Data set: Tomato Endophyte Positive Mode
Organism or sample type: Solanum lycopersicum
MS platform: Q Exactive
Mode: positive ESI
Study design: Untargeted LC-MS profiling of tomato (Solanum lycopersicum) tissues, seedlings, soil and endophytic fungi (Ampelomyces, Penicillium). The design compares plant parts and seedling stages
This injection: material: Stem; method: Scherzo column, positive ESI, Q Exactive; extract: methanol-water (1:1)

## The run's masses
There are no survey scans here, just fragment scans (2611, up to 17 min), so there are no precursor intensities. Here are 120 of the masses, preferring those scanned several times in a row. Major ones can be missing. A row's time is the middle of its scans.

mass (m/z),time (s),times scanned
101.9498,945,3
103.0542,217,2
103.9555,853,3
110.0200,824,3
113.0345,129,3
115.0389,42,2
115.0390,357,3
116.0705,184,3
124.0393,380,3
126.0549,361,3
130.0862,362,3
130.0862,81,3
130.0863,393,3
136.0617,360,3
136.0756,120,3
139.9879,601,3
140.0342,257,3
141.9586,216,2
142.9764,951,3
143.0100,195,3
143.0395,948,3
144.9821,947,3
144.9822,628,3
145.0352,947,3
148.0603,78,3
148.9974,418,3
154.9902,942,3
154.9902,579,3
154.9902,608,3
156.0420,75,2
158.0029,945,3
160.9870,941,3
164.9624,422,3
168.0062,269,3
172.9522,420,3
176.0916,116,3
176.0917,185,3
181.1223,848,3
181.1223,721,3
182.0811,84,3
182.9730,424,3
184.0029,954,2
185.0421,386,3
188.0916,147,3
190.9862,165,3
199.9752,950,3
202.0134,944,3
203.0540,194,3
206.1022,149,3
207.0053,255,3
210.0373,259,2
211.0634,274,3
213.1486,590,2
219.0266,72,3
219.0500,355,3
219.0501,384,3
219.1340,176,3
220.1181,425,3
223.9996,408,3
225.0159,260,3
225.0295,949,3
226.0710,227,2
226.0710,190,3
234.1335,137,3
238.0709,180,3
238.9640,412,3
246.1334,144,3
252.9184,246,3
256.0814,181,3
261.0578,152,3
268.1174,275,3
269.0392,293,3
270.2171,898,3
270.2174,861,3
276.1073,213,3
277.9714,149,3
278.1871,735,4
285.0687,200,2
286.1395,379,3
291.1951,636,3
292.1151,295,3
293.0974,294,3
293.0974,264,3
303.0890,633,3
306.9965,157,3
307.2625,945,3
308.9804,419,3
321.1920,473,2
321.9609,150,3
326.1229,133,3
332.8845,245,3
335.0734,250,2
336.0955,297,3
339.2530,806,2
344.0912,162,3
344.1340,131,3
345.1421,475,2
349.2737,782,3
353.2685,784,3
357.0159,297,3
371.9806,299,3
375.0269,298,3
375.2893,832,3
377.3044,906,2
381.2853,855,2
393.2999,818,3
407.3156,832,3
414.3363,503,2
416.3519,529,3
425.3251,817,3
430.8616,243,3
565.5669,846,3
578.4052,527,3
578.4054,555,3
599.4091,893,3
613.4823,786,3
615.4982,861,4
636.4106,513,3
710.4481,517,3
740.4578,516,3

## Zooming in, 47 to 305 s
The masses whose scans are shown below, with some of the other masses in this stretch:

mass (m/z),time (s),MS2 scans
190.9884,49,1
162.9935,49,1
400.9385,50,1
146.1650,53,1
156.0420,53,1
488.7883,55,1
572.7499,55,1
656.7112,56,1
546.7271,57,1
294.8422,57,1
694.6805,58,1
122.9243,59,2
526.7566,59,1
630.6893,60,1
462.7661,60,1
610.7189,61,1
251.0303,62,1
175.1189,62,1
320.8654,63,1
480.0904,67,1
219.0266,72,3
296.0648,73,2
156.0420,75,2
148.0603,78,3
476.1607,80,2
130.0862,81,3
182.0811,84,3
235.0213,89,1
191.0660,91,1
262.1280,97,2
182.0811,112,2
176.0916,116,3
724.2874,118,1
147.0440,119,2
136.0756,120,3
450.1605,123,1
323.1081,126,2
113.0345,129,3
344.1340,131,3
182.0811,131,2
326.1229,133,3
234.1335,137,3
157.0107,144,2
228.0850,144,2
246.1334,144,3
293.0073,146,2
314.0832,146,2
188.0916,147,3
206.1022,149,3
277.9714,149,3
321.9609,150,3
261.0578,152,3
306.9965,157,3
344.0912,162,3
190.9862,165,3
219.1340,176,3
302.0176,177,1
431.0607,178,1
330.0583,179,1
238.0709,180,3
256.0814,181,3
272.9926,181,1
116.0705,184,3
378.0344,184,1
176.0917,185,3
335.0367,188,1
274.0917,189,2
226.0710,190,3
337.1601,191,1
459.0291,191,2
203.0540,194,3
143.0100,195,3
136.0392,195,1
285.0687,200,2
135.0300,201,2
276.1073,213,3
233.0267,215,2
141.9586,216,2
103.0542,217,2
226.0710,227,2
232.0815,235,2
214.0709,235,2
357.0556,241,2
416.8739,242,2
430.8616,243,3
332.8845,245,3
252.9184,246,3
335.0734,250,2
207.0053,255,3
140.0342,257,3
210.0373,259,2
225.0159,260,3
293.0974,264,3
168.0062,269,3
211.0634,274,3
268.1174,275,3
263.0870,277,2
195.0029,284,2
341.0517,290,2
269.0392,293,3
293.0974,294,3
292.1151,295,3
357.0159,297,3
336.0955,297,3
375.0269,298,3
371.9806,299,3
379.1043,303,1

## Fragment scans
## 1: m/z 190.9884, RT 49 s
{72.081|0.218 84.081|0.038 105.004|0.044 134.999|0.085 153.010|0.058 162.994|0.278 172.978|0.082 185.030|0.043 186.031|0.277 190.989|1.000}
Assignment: Mass differences fit H2O to 172.978, CO to 162.994. No formula scored well. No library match.

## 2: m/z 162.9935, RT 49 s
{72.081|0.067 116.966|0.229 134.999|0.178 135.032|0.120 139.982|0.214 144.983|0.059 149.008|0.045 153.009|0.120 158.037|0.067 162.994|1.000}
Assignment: Probably not a sample metabolite as such: calcium adduct ion, CaC6H5NO2+.

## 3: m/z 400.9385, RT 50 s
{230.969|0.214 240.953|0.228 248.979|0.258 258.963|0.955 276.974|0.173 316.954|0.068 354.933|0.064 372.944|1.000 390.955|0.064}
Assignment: Reads as inorganic or metal-containing ion.

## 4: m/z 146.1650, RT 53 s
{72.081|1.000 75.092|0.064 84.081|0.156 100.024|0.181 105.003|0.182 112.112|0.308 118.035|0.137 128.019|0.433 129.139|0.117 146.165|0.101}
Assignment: Best structure, with high confidence: spermidine, NCCCCNCCCN (C7H19N3, [M+H]+). Some main peaks are unassigned, so the spectrum may be mixed.

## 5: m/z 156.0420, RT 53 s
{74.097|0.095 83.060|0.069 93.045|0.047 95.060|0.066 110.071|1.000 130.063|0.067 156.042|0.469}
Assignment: Tentative composition C5H11KNO2+. This ion alone may not settle the call. Some main peaks are unassigned, so the spectrum may be mixed.

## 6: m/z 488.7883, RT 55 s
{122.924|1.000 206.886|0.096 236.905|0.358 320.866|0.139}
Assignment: Reads as inorganic or metal-containing ion.

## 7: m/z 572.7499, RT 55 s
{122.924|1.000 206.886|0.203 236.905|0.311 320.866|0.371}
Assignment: Reads as inorganic or metal-containing ion.

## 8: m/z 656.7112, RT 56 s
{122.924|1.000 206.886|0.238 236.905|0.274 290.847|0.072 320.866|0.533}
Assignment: Reads as inorganic or metal-containing ion.

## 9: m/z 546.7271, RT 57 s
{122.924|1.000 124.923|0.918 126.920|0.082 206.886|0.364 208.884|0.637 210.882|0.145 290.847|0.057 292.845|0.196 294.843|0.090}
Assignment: Reads as inorganic or metal-containing ion.

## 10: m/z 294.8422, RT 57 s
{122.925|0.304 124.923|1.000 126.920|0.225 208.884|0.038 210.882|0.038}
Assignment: Reads as inorganic or metal-containing ion.

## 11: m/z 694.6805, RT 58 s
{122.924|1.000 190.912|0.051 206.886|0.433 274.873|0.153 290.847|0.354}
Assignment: Reads as inorganic or metal-containing ion.

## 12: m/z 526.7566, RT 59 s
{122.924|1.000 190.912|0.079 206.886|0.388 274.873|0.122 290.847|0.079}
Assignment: Reads as inorganic or metal-containing ion.

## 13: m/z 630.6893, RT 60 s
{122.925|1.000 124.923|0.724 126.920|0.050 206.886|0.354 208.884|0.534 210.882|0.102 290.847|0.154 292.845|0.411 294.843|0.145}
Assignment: Reads as inorganic or metal-containing ion.

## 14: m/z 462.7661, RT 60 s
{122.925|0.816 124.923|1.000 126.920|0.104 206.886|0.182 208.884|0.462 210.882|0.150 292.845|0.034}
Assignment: Reads as inorganic or metal-containing ion.

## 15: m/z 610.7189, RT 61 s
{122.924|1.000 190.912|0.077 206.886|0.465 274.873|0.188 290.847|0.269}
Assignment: Reads as inorganic or metal-containing ion.

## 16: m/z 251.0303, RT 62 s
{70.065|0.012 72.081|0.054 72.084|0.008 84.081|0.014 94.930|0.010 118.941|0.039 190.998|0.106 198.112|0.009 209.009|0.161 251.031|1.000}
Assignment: Ranked ion formulas (unconfirmed): C11H11N2OS2+ 0.75. If right, neutral C11H10N2OS2, [M+H]+. If C11H11N2OS2+: assigned ions: 209.009 C10H9OS2+, 190.998 C10H7S2+. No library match.

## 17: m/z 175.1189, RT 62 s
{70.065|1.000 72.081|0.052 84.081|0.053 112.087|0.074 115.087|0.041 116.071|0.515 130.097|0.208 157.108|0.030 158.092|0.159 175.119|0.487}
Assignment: Likely Arginine, NC(N)=NCCCC(N)C(=O)O (C6H14N4O2, [M+H]+).
Possible structures for C6H14N4O2 [M+H]+ (probability):
  Arginine, NC(N)=NCCCC(N)C(=O)O: 0.84
  not listed: 0.16
Peak formulas, by exact mass:
  175.119 C6H15N4O2+ precursor
  158.092 C6H12N3O2+ (NH3 lost)
  130.097 C5H12N3O+ (CH3NO lost)
  116.071 C5H10NO2+ (*CCCC(N)C(=O)O)
  115.087 C5H11N2O+ (CH4N2O lost)
  112.087 C5H10N3+ (CH5NO2 lost)
  84.081 C5H10N+ (CH5N3O2 lost)
  72.081 C4H10N+ (C2H5N3O2 lost)
  70.065 C4H8N+ (C2H7N3O2 lost)

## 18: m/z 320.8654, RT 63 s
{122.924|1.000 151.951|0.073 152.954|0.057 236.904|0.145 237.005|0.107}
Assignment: Reads as inorganic or metal-containing ion.

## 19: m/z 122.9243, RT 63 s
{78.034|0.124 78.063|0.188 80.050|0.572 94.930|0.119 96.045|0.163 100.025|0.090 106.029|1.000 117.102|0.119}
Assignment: Mass differences fit CO to 94.930. No formula scored well. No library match.

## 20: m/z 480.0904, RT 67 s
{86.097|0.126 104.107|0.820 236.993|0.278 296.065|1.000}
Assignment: Low-mass fragments fit 104.107 C5H14NO+, 86.097 C5H12N+. No formula scored well. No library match.

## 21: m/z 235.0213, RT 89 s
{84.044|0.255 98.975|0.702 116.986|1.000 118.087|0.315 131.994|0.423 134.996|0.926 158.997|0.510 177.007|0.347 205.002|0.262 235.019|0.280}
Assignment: Tentative composition C9H8NaO6+. This ion alone may not settle the call. Some main peaks are unassigned, so the spectrum may be mixed.

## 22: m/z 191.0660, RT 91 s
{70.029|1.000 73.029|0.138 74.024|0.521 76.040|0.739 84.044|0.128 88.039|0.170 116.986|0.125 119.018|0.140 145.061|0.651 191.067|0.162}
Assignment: C6H11N2O5+; most likely C6H10N2O5 as [M+H]+. No structure assigned.
Possible structures for C6H10N2O5 [M+H]+ (probability):
  H-ASP(GLY-OH)-OH, NC(CC(=O)NCC(=O)O)C(=O)O: 0.40
  NC(CC(=O)O)C(=O)NCC(=O)O: 0.11
  not listed: 0.49
Peak formulas, by exact mass:
  191.067 C6H11N2O5+ precursor
  145.061 C5H9N2O3+ (CH2O2 lost)
  88.039 C3H6NO2+ (C3H5NO3 lost)
  84.044 C4H6NO+ (C2H5NO4 lost)
  76.040 C2H6NO2+ (C4H5NO3 lost)
  74.024 C2H4NO2+ (C4H7NO3 lost)
  73.029 C3H5O2+ (C3H6N2O3 lost)
  70.029 C3H4NO+ (C3H7NO4 lost)

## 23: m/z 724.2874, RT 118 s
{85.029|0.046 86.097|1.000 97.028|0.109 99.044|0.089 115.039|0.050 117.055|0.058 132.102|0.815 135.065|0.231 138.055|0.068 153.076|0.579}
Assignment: Best formula C28H45N5O17 as [M+H]+; not identified further.
Peak formulas, by exact mass:
  153.076 C5H13O5+
  138.055 C7H8NO2+
  135.065 C5H11O4+
  132.102 C6H14NO2+
  117.055 C5H9O3+
  115.039 C5H7O3+
  99.044 C5H7O2+
  97.028 C5H5O2+
  86.097 C5H12N+
  85.029 C4H5O2+

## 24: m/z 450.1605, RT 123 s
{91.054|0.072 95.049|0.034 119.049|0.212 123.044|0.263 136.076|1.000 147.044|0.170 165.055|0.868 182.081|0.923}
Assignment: Ranked ion formulas (unconfirmed): C18H28NO12+ 0.87. If right, neutral C18H24O12, [M+NH4]+. If C18H28NO12+: peaks explained: 182.081 C9H12NO3+, 165.055 C9H9O3+, 147.044 C9H7O2+, 123.044 C7H7O2+, 119.049 C8H7O+, 91.054 C7H7+. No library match.

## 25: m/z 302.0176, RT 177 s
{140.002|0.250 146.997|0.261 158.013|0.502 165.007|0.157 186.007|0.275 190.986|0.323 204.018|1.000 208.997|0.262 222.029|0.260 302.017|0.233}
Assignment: Reads as metal adduct ion.

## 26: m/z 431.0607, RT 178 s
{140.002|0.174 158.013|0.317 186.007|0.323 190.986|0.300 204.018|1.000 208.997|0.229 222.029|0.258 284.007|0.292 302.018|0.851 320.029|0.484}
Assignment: Mass differences fit C5H7NO3 to 302.018. Ranked ion formulas (unconfirmed): C12H21N2O11P2+ 0.75. If right, neutral C12H20N2O11P2, [M+H]+. If C12H21N2O11P2+: fragments: 320.029 C7H16NO9P2+, 302.018 C7H14NO8P2+, 284.007 C7H12NO7P2+, 222.029 C3H14NO6P2+, 208.997 C2H11O7P2+, 204.018 C3H12NO5P2+, 190.986 C2H9O6P2+, 186.007 C3H10NO4P2+, 158.013 C2H10NO3P2+. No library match.

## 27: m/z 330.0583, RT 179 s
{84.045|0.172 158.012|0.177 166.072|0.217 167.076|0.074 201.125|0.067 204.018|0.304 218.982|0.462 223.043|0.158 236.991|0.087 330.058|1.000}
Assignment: Low-mass fragments fit 166.072 C6H8N5O+, 84.045 C4H6NO+. No formula scored well. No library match.

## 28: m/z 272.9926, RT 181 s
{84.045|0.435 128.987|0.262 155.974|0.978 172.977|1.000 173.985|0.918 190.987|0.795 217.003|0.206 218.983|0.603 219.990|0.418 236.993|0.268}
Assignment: Reads as inorganic or metal-containing ion.

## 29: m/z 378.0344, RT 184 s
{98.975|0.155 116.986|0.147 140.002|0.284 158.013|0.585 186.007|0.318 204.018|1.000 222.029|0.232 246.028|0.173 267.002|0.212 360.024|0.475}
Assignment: Mass differences fit H2O to 360.024. Ranked ion formulas (unconfirmed): C14H14NNaO8P+ 0.37. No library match.

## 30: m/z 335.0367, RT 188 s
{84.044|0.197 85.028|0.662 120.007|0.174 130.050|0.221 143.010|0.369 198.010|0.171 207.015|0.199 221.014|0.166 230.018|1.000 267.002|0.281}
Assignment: Formula only (level 4): C8H10ClF3N4O5, [M+H]+.
Peak formulas, by exact mass:
  207.015 C4H4FN4O5+ (C4H7ClF2 lost)
  130.050 C5H8NO3+
  85.028 C4H5O2+
  84.044 C4H6NO+

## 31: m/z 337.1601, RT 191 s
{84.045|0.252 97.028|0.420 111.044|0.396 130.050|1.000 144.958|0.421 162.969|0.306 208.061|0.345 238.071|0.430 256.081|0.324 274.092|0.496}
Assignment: Tentative composition C13H25N2O8+. This ion alone may not settle the call.
Peak formulas, by exact mass:
  274.092 C11H16NO7+
  256.081 C11H14NO6+
  238.071 C11H12NO5+
  208.061 C10H10NO4+
  130.050 C5H8NO3+
  111.044 C6H7O2+
  97.028 C5H5O2+
  84.045 C4H6NO+

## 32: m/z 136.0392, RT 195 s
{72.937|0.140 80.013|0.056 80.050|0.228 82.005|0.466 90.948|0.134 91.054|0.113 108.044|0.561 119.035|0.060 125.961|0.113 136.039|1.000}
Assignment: The ion is C7H6NO2+.
Peak formulas, by exact mass:
  136.039 C7H6NO2+ precursor
  108.044 C6H6NO+ (CO lost)
  82.005 C4H2O2+•
  80.050 C5H6N+ (C2O2 lost)
  80.013 C4H2NO+ (C3H4O lost)

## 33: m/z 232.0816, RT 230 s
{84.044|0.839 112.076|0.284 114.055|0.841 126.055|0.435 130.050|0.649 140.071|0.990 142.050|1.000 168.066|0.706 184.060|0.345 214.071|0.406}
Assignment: C9H14NO6+; most likely C9H13NO6 as [M+H]+. No structure assigned. Likely class: Carboxylic acids and derivatives.
Peak formulas, by exact mass:
  214.071 C9H12NO5+ (H2O lost)
  184.060 C8H10NO4+ (CH4O2 lost)
  168.066 C8H10NO3+ (CH2O2 + H2O lost)
  142.050 C6H8NO3+ (C3H6O3 lost)
  140.071 C7H10NO2+ (C2H4O4 lost)
  130.050 C5H8NO3+ (C4H6O3 lost)
  126.055 C6H8NO2+ (C3H6O4 lost)
  114.055 C5H8NO2+ (C4H6O4 lost)
  112.076 C6H10NO+ (C3H4O5 lost)
  84.044 C4H6NO+ (C5H8O5 lost)

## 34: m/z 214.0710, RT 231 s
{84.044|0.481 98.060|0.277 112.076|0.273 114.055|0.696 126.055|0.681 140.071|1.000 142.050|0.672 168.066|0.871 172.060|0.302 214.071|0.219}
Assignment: Elutes with scan 33, and the two masses fit one molecule, C9H13NO6, as [M+H]+ there and [M+H-H2O]+ here. That would make the ion C9H12NO5+.
Peak formulas, by exact mass:
  214.071 C9H12NO5+ precursor
  172.060 C7H10NO4+ (C2H2O lost)
  168.066 C8H10NO3+ (CH2O2 lost)
  142.050 C6H8NO3+ (C3H4O2 lost)
  140.071 C7H10NO2+ (C2H2O3 lost)
  126.055 C6H8NO2+ (C3H4O3 lost)
  114.055 C5H8NO2+ (C4H4O3 lost)
  112.076 C6H10NO+ (C3H2O4 lost)
  98.060 C5H8NO+ (C4H4O4 lost)
  84.044 C4H6NO+ (C5H6O4 lost)

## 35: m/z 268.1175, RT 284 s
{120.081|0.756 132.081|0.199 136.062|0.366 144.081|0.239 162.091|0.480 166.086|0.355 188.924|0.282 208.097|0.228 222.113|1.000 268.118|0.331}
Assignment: C13H18NO5+; most likely C13H17NO5 as [M+H]+. No structure assigned. Likely class: Carboxylic acids and derivatives.
Peak formulas, by exact mass:
  268.118 C13H18NO5+ precursor
  222.113 C12H16NO3+ (CH2O2 lost)
  208.097 C11H14NO3+ (C2H4O2 lost)
  166.086 C9H12NO2+ (C4H6O3 lost)
  162.091 C10H12NO+ (C3H6O4 lost)
  144.081 C10H10N+ (C3H8O5 lost)
  132.081 C9H10N+ (C4H8O5 lost)
  120.081 C8H10N+ (C5H8O5 lost)

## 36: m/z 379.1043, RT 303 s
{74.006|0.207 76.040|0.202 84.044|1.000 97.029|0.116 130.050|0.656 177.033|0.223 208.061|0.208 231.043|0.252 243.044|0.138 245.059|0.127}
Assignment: Low-mass fragments fit 130.050 C5H8NO3+, 97.029 C5H5O2+, 84.044 C4H6NO+, 76.040 C2H6NO2+. No formula scored well. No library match.

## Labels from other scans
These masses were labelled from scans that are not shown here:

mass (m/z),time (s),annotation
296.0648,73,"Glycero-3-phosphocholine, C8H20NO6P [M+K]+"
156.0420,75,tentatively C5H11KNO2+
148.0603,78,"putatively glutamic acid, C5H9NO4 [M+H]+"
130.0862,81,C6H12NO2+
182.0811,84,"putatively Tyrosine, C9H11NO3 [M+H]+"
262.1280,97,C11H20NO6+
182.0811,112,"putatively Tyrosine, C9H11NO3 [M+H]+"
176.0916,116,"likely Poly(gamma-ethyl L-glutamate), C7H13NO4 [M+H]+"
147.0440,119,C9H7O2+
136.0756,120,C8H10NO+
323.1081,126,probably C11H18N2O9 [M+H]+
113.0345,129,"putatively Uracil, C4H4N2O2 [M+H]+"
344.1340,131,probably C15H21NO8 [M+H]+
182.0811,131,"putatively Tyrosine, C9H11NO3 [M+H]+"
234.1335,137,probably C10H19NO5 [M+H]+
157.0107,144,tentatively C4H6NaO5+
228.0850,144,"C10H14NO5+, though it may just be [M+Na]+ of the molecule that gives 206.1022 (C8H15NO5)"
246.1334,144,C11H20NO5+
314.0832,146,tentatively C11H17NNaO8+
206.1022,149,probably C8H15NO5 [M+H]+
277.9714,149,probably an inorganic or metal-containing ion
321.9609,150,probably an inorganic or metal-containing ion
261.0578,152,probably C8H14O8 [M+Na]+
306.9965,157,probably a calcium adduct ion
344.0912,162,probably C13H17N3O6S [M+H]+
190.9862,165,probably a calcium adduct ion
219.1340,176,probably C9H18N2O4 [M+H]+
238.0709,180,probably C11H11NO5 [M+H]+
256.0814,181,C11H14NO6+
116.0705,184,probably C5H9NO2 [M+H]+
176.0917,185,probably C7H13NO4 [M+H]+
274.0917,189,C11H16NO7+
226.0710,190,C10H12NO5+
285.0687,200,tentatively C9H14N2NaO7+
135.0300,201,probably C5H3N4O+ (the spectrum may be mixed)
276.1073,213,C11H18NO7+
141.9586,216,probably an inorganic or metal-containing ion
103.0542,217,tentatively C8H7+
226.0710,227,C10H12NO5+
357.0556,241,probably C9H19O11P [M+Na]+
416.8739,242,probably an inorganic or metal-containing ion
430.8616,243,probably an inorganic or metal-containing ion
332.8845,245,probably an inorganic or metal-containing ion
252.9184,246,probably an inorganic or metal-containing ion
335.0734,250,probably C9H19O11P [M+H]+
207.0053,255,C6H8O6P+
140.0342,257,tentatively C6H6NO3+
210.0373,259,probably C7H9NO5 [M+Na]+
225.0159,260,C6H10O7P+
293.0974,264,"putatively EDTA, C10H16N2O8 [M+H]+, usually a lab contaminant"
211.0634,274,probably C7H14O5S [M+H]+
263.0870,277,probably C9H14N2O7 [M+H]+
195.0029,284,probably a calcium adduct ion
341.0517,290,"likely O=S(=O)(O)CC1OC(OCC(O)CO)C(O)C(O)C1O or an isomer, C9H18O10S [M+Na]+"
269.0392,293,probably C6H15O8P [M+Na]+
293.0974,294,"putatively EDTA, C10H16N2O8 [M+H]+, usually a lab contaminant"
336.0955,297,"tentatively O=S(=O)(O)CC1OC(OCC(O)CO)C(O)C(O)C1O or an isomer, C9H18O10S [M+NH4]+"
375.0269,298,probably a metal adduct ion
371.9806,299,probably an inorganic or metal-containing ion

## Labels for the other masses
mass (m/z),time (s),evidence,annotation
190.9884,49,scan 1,unassigned
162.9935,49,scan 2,probably a calcium adduct ion
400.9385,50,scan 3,probably an inorganic or metal-containing ion
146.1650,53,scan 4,"likely spermidine, C7H19N3 [M+H]+ (the spectrum may be mixed)"
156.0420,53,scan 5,tentatively C5H11KNO2+ (the spectrum may be mixed)
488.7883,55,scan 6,probably an inorganic or metal-containing ion
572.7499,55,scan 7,probably an inorganic or metal-containing ion
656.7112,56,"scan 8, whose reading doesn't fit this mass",unassigned
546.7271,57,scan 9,probably an inorganic or metal-containing ion
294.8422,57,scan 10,probably an inorganic or metal-containing ion
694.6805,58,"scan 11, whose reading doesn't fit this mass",unassigned
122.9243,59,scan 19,unassigned
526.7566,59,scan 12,probably an inorganic or metal-containing ion
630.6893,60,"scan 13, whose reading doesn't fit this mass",unassigned
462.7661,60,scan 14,probably an inorganic or metal-containing ion
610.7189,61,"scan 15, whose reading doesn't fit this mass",unassigned
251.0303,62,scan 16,unassigned
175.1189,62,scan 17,"likely Arginine, C6H14N4O2 [M+H]+"
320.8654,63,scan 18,probably an inorganic or metal-containing ion
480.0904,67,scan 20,unassigned
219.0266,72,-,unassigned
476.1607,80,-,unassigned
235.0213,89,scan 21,tentatively C9H8NaO6+ (the spectrum may be mixed)
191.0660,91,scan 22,probably C6H10N2O5 [M+H]+
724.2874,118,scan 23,probably C28H45N5O17 [M+H]+
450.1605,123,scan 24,unassigned
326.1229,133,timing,probably [M+H-H2O]+ of the molecule that gives 344.1340 (C15H21NO8)
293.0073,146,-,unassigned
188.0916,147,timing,probably [M+H-H2O]+ of the molecule that gives 206.1022 (C8H15NO5)
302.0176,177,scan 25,probably a metal adduct ion
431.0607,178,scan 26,unassigned
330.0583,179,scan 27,unassigned
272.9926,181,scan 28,probably an inorganic or metal-containing ion
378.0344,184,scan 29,unassigned
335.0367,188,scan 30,probably C8H10ClF3N4O5 [M+H]+
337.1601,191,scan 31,tentatively C13H25N2O8+
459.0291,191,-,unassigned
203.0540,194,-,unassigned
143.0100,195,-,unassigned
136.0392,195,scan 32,C7H6NO2+
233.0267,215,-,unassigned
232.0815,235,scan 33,probably C9H13NO6 [M+H]+
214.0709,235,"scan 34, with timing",probably [M+H-H2O]+ of the molecule that gives 232.0815 (C9H13NO6)
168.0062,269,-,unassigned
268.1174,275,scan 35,probably C13H17NO5 [M+H]+
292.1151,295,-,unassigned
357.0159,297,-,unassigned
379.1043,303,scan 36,unassigned

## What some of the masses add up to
- At 131 s, 2 masses probably come from one molecule, C15H21NO8: 344.1340 [M+H]+ and 326.1229 [M+H-H2O]+.
- At 149 s, 2 masses probably come from one molecule, C8H15NO5: 206.1022 [M+H]+ and 188.0916 [M+H-H2O]+.
- At 235 s, 2 masses probably come from one molecule, C9H13NO6: 232.0815 [M+H]+ and 214.0709 [M+H-H2O]+.